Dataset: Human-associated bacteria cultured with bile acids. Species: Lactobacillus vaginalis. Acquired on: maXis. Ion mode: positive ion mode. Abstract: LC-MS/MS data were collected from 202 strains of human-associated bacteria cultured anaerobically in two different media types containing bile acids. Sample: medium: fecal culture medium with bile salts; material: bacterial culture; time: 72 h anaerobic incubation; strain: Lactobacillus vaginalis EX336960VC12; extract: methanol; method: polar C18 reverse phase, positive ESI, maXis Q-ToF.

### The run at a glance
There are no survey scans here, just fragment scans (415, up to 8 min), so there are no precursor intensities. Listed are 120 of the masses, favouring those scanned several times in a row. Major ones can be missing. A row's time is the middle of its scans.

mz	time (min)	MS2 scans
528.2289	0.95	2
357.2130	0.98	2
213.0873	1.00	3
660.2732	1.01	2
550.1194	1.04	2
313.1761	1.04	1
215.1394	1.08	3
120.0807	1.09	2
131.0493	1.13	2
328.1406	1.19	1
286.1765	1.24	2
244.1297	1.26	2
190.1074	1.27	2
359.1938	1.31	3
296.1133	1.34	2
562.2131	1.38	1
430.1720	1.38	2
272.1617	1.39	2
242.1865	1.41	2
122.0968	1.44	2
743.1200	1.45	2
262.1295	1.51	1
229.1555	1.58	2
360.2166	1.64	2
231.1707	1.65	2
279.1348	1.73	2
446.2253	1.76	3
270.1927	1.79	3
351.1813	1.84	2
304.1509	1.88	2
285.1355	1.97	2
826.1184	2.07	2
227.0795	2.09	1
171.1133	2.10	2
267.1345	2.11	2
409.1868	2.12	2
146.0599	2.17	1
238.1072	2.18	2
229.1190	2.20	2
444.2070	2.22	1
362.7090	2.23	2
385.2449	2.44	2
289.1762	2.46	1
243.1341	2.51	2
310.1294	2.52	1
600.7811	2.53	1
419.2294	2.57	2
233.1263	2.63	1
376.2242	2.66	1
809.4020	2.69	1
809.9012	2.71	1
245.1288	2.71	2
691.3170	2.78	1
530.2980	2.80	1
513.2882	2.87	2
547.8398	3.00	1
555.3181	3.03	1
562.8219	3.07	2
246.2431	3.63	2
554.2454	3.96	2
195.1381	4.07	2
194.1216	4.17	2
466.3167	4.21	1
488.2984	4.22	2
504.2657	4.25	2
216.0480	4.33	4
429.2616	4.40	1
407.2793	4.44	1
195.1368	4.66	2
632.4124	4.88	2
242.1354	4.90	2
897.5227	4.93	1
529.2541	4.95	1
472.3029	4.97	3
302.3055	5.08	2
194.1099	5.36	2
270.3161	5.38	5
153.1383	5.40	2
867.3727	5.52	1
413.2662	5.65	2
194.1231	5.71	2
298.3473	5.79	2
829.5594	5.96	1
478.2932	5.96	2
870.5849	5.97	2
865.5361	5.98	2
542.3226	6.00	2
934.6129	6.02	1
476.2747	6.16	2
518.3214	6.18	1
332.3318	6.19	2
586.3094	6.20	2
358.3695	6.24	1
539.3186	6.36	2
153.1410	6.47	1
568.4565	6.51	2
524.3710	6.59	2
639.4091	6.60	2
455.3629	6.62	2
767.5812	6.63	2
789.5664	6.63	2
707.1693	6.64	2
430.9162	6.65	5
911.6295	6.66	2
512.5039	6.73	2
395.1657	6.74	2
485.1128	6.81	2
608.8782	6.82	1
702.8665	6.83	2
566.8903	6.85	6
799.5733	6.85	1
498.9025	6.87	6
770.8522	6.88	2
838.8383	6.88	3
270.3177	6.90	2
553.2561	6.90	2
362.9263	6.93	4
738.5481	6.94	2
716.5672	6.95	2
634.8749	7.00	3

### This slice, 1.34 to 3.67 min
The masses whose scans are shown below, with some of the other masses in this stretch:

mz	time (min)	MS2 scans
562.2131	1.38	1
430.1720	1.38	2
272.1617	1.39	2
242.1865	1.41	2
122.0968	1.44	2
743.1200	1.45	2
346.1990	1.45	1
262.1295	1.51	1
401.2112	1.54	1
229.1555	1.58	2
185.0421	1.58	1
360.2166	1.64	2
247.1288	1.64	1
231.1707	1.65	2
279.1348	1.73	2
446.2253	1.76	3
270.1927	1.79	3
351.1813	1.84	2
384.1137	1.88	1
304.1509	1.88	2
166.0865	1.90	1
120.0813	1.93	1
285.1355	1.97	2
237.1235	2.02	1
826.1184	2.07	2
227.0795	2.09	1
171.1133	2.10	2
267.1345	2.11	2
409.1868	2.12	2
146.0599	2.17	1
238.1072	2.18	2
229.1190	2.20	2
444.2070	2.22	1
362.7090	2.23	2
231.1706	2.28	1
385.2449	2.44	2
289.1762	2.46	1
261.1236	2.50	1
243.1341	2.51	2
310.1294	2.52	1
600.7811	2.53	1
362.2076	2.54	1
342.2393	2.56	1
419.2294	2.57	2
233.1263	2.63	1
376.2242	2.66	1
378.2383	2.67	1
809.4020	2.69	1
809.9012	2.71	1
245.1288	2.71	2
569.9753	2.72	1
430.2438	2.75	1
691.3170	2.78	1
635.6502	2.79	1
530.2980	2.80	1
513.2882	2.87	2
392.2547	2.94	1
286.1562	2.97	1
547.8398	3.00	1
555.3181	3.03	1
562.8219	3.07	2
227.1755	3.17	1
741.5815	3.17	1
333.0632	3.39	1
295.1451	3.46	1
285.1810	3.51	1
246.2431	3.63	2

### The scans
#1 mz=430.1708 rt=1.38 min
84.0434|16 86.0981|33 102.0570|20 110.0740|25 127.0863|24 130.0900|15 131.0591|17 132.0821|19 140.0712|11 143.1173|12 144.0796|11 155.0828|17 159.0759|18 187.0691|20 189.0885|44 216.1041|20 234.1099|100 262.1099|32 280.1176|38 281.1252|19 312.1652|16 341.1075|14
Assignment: Composition C19H28NO10+; not identified further. A better scan would help confirm this.

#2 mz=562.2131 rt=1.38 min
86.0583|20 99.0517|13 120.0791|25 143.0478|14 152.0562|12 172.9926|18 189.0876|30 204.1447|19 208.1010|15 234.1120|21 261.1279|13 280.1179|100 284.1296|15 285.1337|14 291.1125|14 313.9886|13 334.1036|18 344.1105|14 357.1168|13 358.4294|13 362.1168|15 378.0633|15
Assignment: Ion formula probably C24H36NO14+. A better scan would help confirm this.

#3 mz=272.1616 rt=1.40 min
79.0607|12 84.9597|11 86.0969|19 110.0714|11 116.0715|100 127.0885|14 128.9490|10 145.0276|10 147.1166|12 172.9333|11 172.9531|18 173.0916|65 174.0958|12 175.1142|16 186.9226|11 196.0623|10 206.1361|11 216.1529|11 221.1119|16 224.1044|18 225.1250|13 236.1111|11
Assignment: Ion formula probably C12H22N3O4+.
Peak formulas, by exact mass:
- 86.0969: C5H12N+
- 110.0714: C5H8N3+
- 116.0715: C5H10NO2+
- 145.0276: C9H5O2+
- 147.1166: C11H15+
- 173.0916: C7H13N2O3+ loss of C5H9NO
Possible structures for C12H21N3O4 [M+H]+ (probability):
- 0.22 Val-Gly-Pro, CC(C)C(N)C(=O)NCC(=O)N1CCCC1C(=O)O
- 0.78 other

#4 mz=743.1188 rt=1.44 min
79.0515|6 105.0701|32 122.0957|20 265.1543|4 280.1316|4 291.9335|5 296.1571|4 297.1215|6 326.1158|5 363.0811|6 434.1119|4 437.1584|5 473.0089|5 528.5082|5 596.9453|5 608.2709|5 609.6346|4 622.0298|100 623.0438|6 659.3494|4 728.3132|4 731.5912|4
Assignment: Fragments with one fitting formula: 122.0957 C8H12N+, 105.0701 C8H9+.

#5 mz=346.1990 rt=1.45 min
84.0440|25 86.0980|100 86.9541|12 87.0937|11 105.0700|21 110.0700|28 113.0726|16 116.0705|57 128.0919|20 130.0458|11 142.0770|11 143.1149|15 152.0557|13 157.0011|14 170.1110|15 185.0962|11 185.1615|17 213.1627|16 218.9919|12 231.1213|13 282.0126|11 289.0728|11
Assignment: Ion formula probably C20H28NO4+. A better scan would help confirm this. Much of the strong signal is not assigned to this ion.

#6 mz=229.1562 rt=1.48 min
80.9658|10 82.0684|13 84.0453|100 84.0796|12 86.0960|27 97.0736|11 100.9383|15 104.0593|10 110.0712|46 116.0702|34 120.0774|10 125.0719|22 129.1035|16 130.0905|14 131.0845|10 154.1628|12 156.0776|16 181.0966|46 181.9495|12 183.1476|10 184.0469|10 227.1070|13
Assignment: Ion formula probably C11H21N2O3+. A better scan would help confirm this.
Peak formulas, by exact mass:
- 84.0453: C4H6NO+
- 86.0960: C5H12N+
- 116.0702: C5H10NO2+
- 125.0719: C6H9N2O+
- 181.0966: C9H13N2O2+

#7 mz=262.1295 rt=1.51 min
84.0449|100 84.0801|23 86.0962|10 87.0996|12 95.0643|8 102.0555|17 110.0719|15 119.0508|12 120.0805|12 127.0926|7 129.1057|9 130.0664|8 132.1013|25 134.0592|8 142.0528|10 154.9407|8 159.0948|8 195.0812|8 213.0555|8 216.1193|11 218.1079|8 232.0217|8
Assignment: Ion formula probably C11H20NO6+. A better scan would help confirm this.
Peak formulas, by exact mass:
- 84.0449: C4H6NO+
- 84.0801: C5H10N+
- 86.0962: C5H12N+
- 102.0555: C4H8NO2+
- 120.0805: C8H10N+
- 132.1013: C6H14NO2+
- 134.0592: C8H8NO+

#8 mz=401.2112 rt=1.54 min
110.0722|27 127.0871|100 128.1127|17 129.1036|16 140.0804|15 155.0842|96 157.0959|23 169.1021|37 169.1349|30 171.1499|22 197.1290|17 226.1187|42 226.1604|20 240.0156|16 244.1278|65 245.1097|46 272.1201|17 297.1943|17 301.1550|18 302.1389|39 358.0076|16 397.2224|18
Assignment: Fragments with one fitting formula: 171.1499 C9H19N2O+, 169.1021 C13H13+, 127.0871 C6H11N2O+.

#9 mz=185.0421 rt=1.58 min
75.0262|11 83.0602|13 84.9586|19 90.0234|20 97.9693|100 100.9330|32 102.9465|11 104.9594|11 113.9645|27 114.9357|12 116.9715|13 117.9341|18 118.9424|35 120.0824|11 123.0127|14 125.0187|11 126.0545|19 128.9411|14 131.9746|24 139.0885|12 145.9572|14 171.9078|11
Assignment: No confident match or formula.

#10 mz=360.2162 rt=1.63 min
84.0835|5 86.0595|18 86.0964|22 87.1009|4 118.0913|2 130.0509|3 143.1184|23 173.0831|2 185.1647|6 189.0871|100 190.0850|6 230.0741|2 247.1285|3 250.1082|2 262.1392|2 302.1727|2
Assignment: Ion formula probably C21H30NO4+. A better scan would help confirm this. Much of the strong signal is not assigned to this ion.

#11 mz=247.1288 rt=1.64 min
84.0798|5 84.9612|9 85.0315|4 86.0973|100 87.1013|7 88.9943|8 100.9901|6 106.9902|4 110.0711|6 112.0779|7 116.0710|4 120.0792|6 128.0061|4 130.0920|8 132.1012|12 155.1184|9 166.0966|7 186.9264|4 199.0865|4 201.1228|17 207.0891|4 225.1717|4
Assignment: Ion C10H19N2O5+, likely [M+H]+ of C10H18N2O5; structure open. Likely class: Carboxylic acids and derivatives.
Peak formulas, by exact mass:
- 86.0973: C5H12N+
- 132.1012: C6H14NO2+
- 155.1184: C8H15N2O+ loss of C2H4O4
- 201.1228: C9H17N2O3+ loss of CH2O2
Possible structures for C10H18N2O5 [M+H]+ (probability):
- 0.04 Ile-Asp, CCC(C)C(N)C(=O)NC(CC(=O)O)C(=O)O
- 0.04 beta-Aspartylleucine, CC(C)CC(NC(=O)CC(N)C(=O)O)C(=O)O
- 0.03 Leu-Asp, CC(C)CC(N)C(=O)NC(CC(=O)O)C(=O)O
- 0.89 other

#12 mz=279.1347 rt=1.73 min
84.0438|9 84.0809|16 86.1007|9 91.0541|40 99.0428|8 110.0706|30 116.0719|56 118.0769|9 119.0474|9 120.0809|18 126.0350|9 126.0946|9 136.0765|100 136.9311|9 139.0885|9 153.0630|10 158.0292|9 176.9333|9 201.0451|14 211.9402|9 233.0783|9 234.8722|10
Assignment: [M+H]+ of C14H18N2O4; a weak lead is tyrosyl-proline, NC(Cc1ccc(O)cc1)C(=O)N1CCCC1C(=O)O or something close to it. Likely class: Carboxylic acids and derivatives.
Peak formulas, by exact mass:
- 84.0438: C4H6NO+
- 84.0809: C5H10N+
- 91.0541: C7H7+
- 120.0809: C8H10N+
- 136.0765: C8H10NO+
Possible structures for C14H18N2O4 [M+H]+ (probability):
- 0.21 tyrosyl-proline, NC(Cc1ccc(O)cc1)C(=O)N1CCCC1C(=O)O
- 0.79 other

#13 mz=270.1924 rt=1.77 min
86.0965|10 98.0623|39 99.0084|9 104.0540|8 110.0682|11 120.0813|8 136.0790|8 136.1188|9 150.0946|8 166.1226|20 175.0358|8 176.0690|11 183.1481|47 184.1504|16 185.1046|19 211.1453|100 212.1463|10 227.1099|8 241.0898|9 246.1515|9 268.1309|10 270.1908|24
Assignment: Ion C12H24N5O2+, likely [M+H]+ of C12H23N5O2; structure open. Likely class: Carboxylic acids and derivatives. A better scan would help confirm this.
Peak formulas, by exact mass:
- 86.0965: C5H12N+
- 120.0813: C8H10N+
- 166.1226: C10H16NO+
- 211.1453: C11H19N2O2+ loss of CH5N3
- 270.1908: precursor
Possible structures for C12H23N5O2 [M+H]+ (probability):
- 0.31 cyclo(L-Leu-Arg), CC(C)CC1NC(=O)C(CCCNC(=N)N)NC1=O
- 0.06 CCC(C)C1NC(=O)C(CCCNC(=N)N)NC1=O (in silico)
- 0.63 other

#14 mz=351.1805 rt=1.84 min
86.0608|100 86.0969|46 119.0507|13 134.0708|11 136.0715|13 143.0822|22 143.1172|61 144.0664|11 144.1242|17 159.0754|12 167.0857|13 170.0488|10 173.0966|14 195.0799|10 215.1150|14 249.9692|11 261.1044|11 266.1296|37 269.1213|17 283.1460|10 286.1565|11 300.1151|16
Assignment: Fragments with one fitting formula: 144.1242 C5H14N5+, 144.0664 C6H10NO3+, 134.0708 C7H8N3+, 86.0969 C5H12N+, 86.0608 C4H8NO+. Often a marker: 86.0969 (leucine or isoleucine immonium); isomers are possible.

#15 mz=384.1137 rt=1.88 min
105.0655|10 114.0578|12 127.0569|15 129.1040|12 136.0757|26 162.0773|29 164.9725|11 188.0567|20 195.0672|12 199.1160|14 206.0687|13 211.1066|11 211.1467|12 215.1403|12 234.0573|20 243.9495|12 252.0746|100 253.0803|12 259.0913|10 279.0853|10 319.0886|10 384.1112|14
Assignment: [M+H]+ of C14H17N5O8; probably S-N6-succinyladenosine, O=C(O)CC(Nc1ncnc2c1ncn2C1OC(CO)C(O)C1O)C(=O)O or a near isomer.
Peak formulas, by exact mass:
- 105.0655: C3H9N2O2+
- 136.0757: C8H10NO+
- 162.0773: C7H8N5+
- 188.0567: C8H6N5O+
- 195.0672: C11H7N4+
- 206.0687: C10H10N2O3+•
- 252.0746: C11H12N2O5+•
- 319.0886: C10H15N4O8+ loss of C4H3N
- 384.1112: precursor
Possible structures for C14H17N5O8 [M+H]+ (probability):
- 0.45 S-N6-succinyladenosine, O=C(O)CC(Nc1ncnc2c1ncn2C1OC(CO)C(O)C1O)C(=O)O
- 0.55 other

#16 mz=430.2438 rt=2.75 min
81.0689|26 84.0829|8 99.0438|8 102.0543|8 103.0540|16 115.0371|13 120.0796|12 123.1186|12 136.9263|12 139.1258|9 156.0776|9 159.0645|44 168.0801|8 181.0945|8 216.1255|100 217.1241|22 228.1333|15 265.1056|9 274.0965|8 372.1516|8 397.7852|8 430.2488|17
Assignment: Ion formula probably C21H36NO8+. Much of the strong signal is not assigned to this ion.

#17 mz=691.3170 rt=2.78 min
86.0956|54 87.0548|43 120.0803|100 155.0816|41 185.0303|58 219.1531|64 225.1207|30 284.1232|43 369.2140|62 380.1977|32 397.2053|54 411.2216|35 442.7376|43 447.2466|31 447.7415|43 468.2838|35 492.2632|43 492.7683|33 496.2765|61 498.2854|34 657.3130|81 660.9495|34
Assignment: Fragments with one fitting formula: 120.0803 C8H10N+, 87.0548 C3H7N2O+, 86.0956 C5H12N+. Often a marker: 120.0803 (phenylalanine immonium), 86.0956 (leucine or isoleucine immonium); isomers are possible.

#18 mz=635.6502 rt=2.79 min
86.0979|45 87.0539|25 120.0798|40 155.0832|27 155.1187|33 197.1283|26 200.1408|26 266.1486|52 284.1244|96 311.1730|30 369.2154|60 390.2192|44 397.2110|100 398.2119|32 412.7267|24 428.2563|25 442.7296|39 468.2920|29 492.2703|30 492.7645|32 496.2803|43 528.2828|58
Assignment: Fragments with one fitting formula: 155.1187 C8H15N2O+, 120.0798 C8H10N+. Often a marker: 120.0798 (phenylalanine immonium); isomers are possible.

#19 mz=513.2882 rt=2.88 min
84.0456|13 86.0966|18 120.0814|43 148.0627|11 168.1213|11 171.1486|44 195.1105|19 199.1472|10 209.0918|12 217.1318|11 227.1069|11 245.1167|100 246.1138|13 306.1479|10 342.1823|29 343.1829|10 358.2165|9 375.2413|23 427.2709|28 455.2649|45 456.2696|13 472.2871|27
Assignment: Fragments with one fitting formula: 120.0814 C8H10N+, 86.0966 C5H12N+. Often a marker: 120.0814 (phenylalanine immonium), 86.0966 (leucine or isoleucine immonium); isomers are possible.

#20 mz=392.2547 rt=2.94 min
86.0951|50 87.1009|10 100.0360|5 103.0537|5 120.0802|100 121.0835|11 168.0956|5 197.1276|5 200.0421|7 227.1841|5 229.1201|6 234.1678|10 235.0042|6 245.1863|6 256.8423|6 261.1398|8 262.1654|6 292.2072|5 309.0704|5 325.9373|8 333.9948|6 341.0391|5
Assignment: Ion C21H34N3O4+, likely [M+H]+ of C21H33N3O4; structure open.
Peak formulas, by exact mass:
- 103.0537: C8H7+
- 120.0802: C8H10N+
- 197.1276: C10H17N2O2+
- 245.1863: C12H25N2O3+
- 261.1398: C18H17N2+
Possible structures for C21H33N3O4 [M+H]+ (probability):
- 0.10 Leu-Phe-Leu, CC(C)CC(N)C(=O)NC(Cc1ccccc1)C(=O)NC(CC(C)C)C(=O)O
- 0.07 Leu-Phe-Ile, CCC(C)C(NC(=O)C(Cc1ccccc1)NC(=O)C(N)CC(C)C)C(=O)O
- 0.06 Ile-Phe-Ile, CCC(C)C(N)C(=O)NC(Cc1ccccc1)C(=O)NC(C(=O)O)C(C)CC
- 0.06 Phe-Leu-Leu, CC(C)CC(NC(=O)C(CC(C)C)NC(=O)C(N)Cc1ccccc1)C(=O)O
- 0.05 Phe-Leu-Ile, CCC(C)C(NC(=O)C(CC(C)C)NC(=O)C(N)Cc1ccccc1)C(=O)O
- 0.66 other

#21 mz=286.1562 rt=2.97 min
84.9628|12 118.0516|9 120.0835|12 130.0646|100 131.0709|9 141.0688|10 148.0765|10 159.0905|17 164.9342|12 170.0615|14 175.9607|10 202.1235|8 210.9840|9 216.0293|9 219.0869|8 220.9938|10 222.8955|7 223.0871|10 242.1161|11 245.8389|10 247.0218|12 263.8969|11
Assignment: Ion C16H20N3O2+, likely [M+H]+ of C16H19N3O2; structure open. A better scan would help confirm this.
Peak formulas, by exact mass:
- 130.0646: C9H8N+
- 148.0765: C9H10NO+
- 202.1235: C13H16NO+ loss of C3H4N2O
- 223.0871: C14H11N2O+
- 242.1161: C15H16NO2+ loss of CH4N2

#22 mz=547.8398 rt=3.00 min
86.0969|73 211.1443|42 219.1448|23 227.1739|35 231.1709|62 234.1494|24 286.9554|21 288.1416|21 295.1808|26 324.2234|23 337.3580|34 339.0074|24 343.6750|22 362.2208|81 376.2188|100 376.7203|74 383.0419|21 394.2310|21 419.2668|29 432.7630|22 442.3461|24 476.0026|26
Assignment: Fragments with one fitting formula: 86.0969 C5H12N+. Often a marker: 86.0969 (leucine or isoleucine immonium); isomers are possible.

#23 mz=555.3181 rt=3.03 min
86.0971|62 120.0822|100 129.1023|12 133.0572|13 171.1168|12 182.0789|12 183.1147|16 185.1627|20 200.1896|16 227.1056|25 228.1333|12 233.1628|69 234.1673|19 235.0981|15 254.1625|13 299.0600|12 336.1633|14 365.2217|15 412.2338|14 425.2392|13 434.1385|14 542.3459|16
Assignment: Ion formula probably C30H43N4O6+.
Peak formulas, by exact mass:
- 86.0971: C5H12N+
- 129.1023: C6H13N2O+
- 171.1168: C13H15+
- 227.1056: C15H15O2+
- 228.1333: C10H18N3O3+
- 235.0981: C14H11N4+
- 254.1625: C13H22N2O3+•
- 365.2217: C23H29N2O2+
- 425.2392: C20H33N4O6+

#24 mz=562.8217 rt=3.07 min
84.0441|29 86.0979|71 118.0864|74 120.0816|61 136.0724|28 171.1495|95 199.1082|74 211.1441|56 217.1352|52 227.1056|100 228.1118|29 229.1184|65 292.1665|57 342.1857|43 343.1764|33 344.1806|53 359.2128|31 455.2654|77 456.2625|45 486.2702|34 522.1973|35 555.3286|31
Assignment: Fragments with one fitting formula: 171.1495 C9H19N2O+, 120.0816 C8H10N+, 118.0864 C5H12NO2+, 84.0441 C4H6NO+. Often a marker: 120.0816 (phenylalanine immonium), 84.0441 (glutamate or glutamine fragment); isomers are possible.

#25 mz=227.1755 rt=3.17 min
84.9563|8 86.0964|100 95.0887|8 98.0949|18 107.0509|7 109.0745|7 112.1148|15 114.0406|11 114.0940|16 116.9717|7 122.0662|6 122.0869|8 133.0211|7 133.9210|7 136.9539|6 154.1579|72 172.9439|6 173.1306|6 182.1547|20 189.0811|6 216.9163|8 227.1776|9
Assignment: Composition C12H23N2O2+; not identified further.

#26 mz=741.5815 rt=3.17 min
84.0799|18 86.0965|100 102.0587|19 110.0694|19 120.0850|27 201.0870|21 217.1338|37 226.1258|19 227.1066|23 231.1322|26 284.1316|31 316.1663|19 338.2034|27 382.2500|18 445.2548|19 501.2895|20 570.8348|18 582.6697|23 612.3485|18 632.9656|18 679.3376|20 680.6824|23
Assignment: Fragments with one fitting formula: 86.0965 C5H12N+, 84.0799 C5H10N+. Often a marker: 86.0965 (leucine or isoleucine immonium), 84.0799 (lysine or pipecolate immonium); isomers are possible.

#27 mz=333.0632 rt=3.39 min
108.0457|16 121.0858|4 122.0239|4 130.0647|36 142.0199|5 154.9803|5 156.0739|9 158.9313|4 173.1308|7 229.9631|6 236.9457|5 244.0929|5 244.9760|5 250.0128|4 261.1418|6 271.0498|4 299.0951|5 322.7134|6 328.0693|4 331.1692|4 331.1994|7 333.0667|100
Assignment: Fragments with one fitting formula: 130.0647 C9H8N+, 121.0858 C5H13O3+. Often a marker: 130.0647 (indole methylene); isomers are possible.

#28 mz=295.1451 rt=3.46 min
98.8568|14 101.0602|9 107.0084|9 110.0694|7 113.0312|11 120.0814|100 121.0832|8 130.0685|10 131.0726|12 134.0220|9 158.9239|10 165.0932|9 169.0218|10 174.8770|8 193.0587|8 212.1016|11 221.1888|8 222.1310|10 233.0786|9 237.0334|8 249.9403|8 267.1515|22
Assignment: Ion formula probably C18H19N2O2+.
Peak formulas, by exact mass:
- 101.0602: C5H9O2+
- 120.0814: C8H10N+
- 131.0726: C9H9N+•

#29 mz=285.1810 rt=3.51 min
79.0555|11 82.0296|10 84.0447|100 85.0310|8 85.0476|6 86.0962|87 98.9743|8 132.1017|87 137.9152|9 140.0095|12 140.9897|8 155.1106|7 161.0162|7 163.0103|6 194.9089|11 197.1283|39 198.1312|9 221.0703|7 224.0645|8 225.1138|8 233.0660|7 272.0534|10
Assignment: Ion formula probably C14H25N2O4+. Likely class: Carboxylic acids and derivatives.
Peak formulas, by exact mass:
- 82.0296: C4H4NO+
- 84.0447: C4H6NO+
- 86.0962: C5H12N+
- 132.1017: C6H14NO2+
- 140.0095: C6H4O4+•
- 197.1283: C10H17N2O2+ loss of C4H8O2

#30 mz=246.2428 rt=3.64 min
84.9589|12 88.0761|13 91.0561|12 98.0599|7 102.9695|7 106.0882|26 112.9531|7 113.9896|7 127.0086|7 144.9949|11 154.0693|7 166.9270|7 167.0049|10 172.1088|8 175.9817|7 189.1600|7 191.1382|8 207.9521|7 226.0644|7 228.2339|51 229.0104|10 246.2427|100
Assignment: Ion formula probably C14H32NO2+.

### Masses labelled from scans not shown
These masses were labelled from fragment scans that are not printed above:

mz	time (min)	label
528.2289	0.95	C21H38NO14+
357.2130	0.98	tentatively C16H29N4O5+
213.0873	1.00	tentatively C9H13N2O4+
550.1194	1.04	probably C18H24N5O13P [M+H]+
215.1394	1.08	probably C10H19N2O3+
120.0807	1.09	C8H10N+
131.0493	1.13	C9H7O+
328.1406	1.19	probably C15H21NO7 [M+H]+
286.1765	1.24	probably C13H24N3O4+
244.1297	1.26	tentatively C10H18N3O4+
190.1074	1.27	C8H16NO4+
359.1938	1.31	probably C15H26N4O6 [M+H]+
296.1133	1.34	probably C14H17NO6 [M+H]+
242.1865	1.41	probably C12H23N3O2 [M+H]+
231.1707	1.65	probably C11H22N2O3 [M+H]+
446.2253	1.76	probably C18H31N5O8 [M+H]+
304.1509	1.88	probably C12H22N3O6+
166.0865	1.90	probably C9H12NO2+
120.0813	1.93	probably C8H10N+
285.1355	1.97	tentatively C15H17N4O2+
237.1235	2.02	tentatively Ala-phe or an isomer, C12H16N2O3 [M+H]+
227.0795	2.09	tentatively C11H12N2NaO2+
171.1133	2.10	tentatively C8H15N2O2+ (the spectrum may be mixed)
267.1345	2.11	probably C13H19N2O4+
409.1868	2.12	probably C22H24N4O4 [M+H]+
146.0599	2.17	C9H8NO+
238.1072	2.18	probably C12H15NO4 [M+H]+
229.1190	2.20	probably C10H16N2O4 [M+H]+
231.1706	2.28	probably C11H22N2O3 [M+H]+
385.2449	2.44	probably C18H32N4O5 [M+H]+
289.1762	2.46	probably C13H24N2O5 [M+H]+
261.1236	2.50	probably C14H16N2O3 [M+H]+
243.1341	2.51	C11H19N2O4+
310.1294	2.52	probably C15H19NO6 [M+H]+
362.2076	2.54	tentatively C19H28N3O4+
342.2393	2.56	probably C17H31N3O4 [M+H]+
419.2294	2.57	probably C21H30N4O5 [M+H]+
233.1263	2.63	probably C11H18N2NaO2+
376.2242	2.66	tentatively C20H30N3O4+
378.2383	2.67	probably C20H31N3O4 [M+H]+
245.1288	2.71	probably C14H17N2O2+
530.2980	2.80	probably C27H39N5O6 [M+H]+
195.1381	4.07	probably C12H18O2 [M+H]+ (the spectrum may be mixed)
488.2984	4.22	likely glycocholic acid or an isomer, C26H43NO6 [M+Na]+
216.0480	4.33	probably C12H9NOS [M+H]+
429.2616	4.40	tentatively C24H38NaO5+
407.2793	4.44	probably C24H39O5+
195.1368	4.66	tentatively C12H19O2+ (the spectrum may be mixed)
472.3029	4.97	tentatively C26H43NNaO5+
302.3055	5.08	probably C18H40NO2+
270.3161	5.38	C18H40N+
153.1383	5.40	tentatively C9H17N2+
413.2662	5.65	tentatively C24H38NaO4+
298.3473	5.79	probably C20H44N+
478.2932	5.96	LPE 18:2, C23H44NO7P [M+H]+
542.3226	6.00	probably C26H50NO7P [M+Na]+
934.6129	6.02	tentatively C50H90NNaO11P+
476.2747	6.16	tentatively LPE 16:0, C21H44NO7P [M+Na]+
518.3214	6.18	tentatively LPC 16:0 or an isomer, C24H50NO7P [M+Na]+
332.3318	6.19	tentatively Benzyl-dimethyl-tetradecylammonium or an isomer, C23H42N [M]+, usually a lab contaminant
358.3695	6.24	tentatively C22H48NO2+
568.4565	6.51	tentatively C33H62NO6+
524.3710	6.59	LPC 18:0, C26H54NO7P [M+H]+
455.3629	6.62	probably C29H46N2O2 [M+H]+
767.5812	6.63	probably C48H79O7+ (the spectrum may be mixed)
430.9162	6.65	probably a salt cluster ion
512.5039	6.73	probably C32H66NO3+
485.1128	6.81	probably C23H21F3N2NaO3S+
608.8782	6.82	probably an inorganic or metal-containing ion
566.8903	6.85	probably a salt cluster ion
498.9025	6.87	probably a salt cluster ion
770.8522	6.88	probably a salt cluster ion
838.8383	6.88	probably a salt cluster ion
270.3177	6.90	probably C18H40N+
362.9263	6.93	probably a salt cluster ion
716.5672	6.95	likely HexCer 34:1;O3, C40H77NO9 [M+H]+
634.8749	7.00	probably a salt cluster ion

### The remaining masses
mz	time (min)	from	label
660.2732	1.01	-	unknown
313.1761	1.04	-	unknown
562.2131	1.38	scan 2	tentatively C24H36NO14+
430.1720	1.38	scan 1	probably C19H28NO10+
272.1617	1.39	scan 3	tentatively C12H22N3O4+
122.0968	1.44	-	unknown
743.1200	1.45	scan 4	unknown
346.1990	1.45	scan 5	tentatively C20H28NO4+ (the spectrum may be mixed)
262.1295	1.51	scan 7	tentatively C11H20NO6+
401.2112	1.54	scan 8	unknown
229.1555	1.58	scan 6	tentatively C11H21N2O3+
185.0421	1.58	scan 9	unknown
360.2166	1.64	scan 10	tentatively C21H30NO4+ (the spectrum may be mixed)
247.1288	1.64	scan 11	probably C10H18N2O5 [M+H]+
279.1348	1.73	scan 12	tentatively tyrosyl-proline or an isomer, C14H18N2O4 [M+H]+
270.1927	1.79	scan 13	probably C12H23N5O2 [M+H]+
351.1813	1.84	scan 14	unknown
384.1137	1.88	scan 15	likely S-N6-succinyladenosine or an isomer, C14H17N5O8 [M+H]+
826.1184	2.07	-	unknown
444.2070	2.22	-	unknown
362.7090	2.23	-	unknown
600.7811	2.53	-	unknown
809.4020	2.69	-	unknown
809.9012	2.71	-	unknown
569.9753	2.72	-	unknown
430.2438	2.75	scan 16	tentatively C21H36NO8+ (the spectrum may be mixed)
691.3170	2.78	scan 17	unknown
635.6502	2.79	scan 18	unknown
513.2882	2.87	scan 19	unknown
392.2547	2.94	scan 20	probably C21H33N3O4 [M+H]+
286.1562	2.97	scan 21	probably C16H19N3O2 [M+H]+
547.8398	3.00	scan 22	unknown
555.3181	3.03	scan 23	tentatively C30H43N4O6+
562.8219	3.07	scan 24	unknown
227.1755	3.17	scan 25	probably C12H23N2O2+
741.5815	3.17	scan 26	unknown
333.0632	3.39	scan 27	unknown
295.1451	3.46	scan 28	tentatively C18H19N2O2+
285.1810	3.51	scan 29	tentatively C14H25N2O4+
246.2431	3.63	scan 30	tentatively C14H32NO2+
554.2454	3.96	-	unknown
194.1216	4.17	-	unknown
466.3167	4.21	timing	probably [M+H]+ of the molecule that gives 488.2984 (likely glycocholic acid or an isomer)
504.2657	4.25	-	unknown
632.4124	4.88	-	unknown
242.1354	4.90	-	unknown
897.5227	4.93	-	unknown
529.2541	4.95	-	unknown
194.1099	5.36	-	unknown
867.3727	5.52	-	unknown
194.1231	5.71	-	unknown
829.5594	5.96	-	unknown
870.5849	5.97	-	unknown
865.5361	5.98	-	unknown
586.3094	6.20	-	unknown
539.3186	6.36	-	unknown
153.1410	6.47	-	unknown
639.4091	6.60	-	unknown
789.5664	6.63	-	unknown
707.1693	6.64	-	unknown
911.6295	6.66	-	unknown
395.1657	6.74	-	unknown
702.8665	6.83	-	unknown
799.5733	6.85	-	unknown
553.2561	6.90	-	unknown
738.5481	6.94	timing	probably [M+Na]+ of the molecule that gives 716.5672 (likely HexCer 34:1;O3)

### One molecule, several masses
- At 4.22 min, 2 masses probably come from one molecule, likely glycocholic acid or an isomer (C26H43NO6): 488.2984 [M+Na]+ and 466.3167 [M+H]+.
- At 6.95 min, 2 masses probably come from one molecule, likely HexCer 34:1;O3 (C40H77NO9): 716.5672 [M+H]+ and 738.5481 [M+Na]+.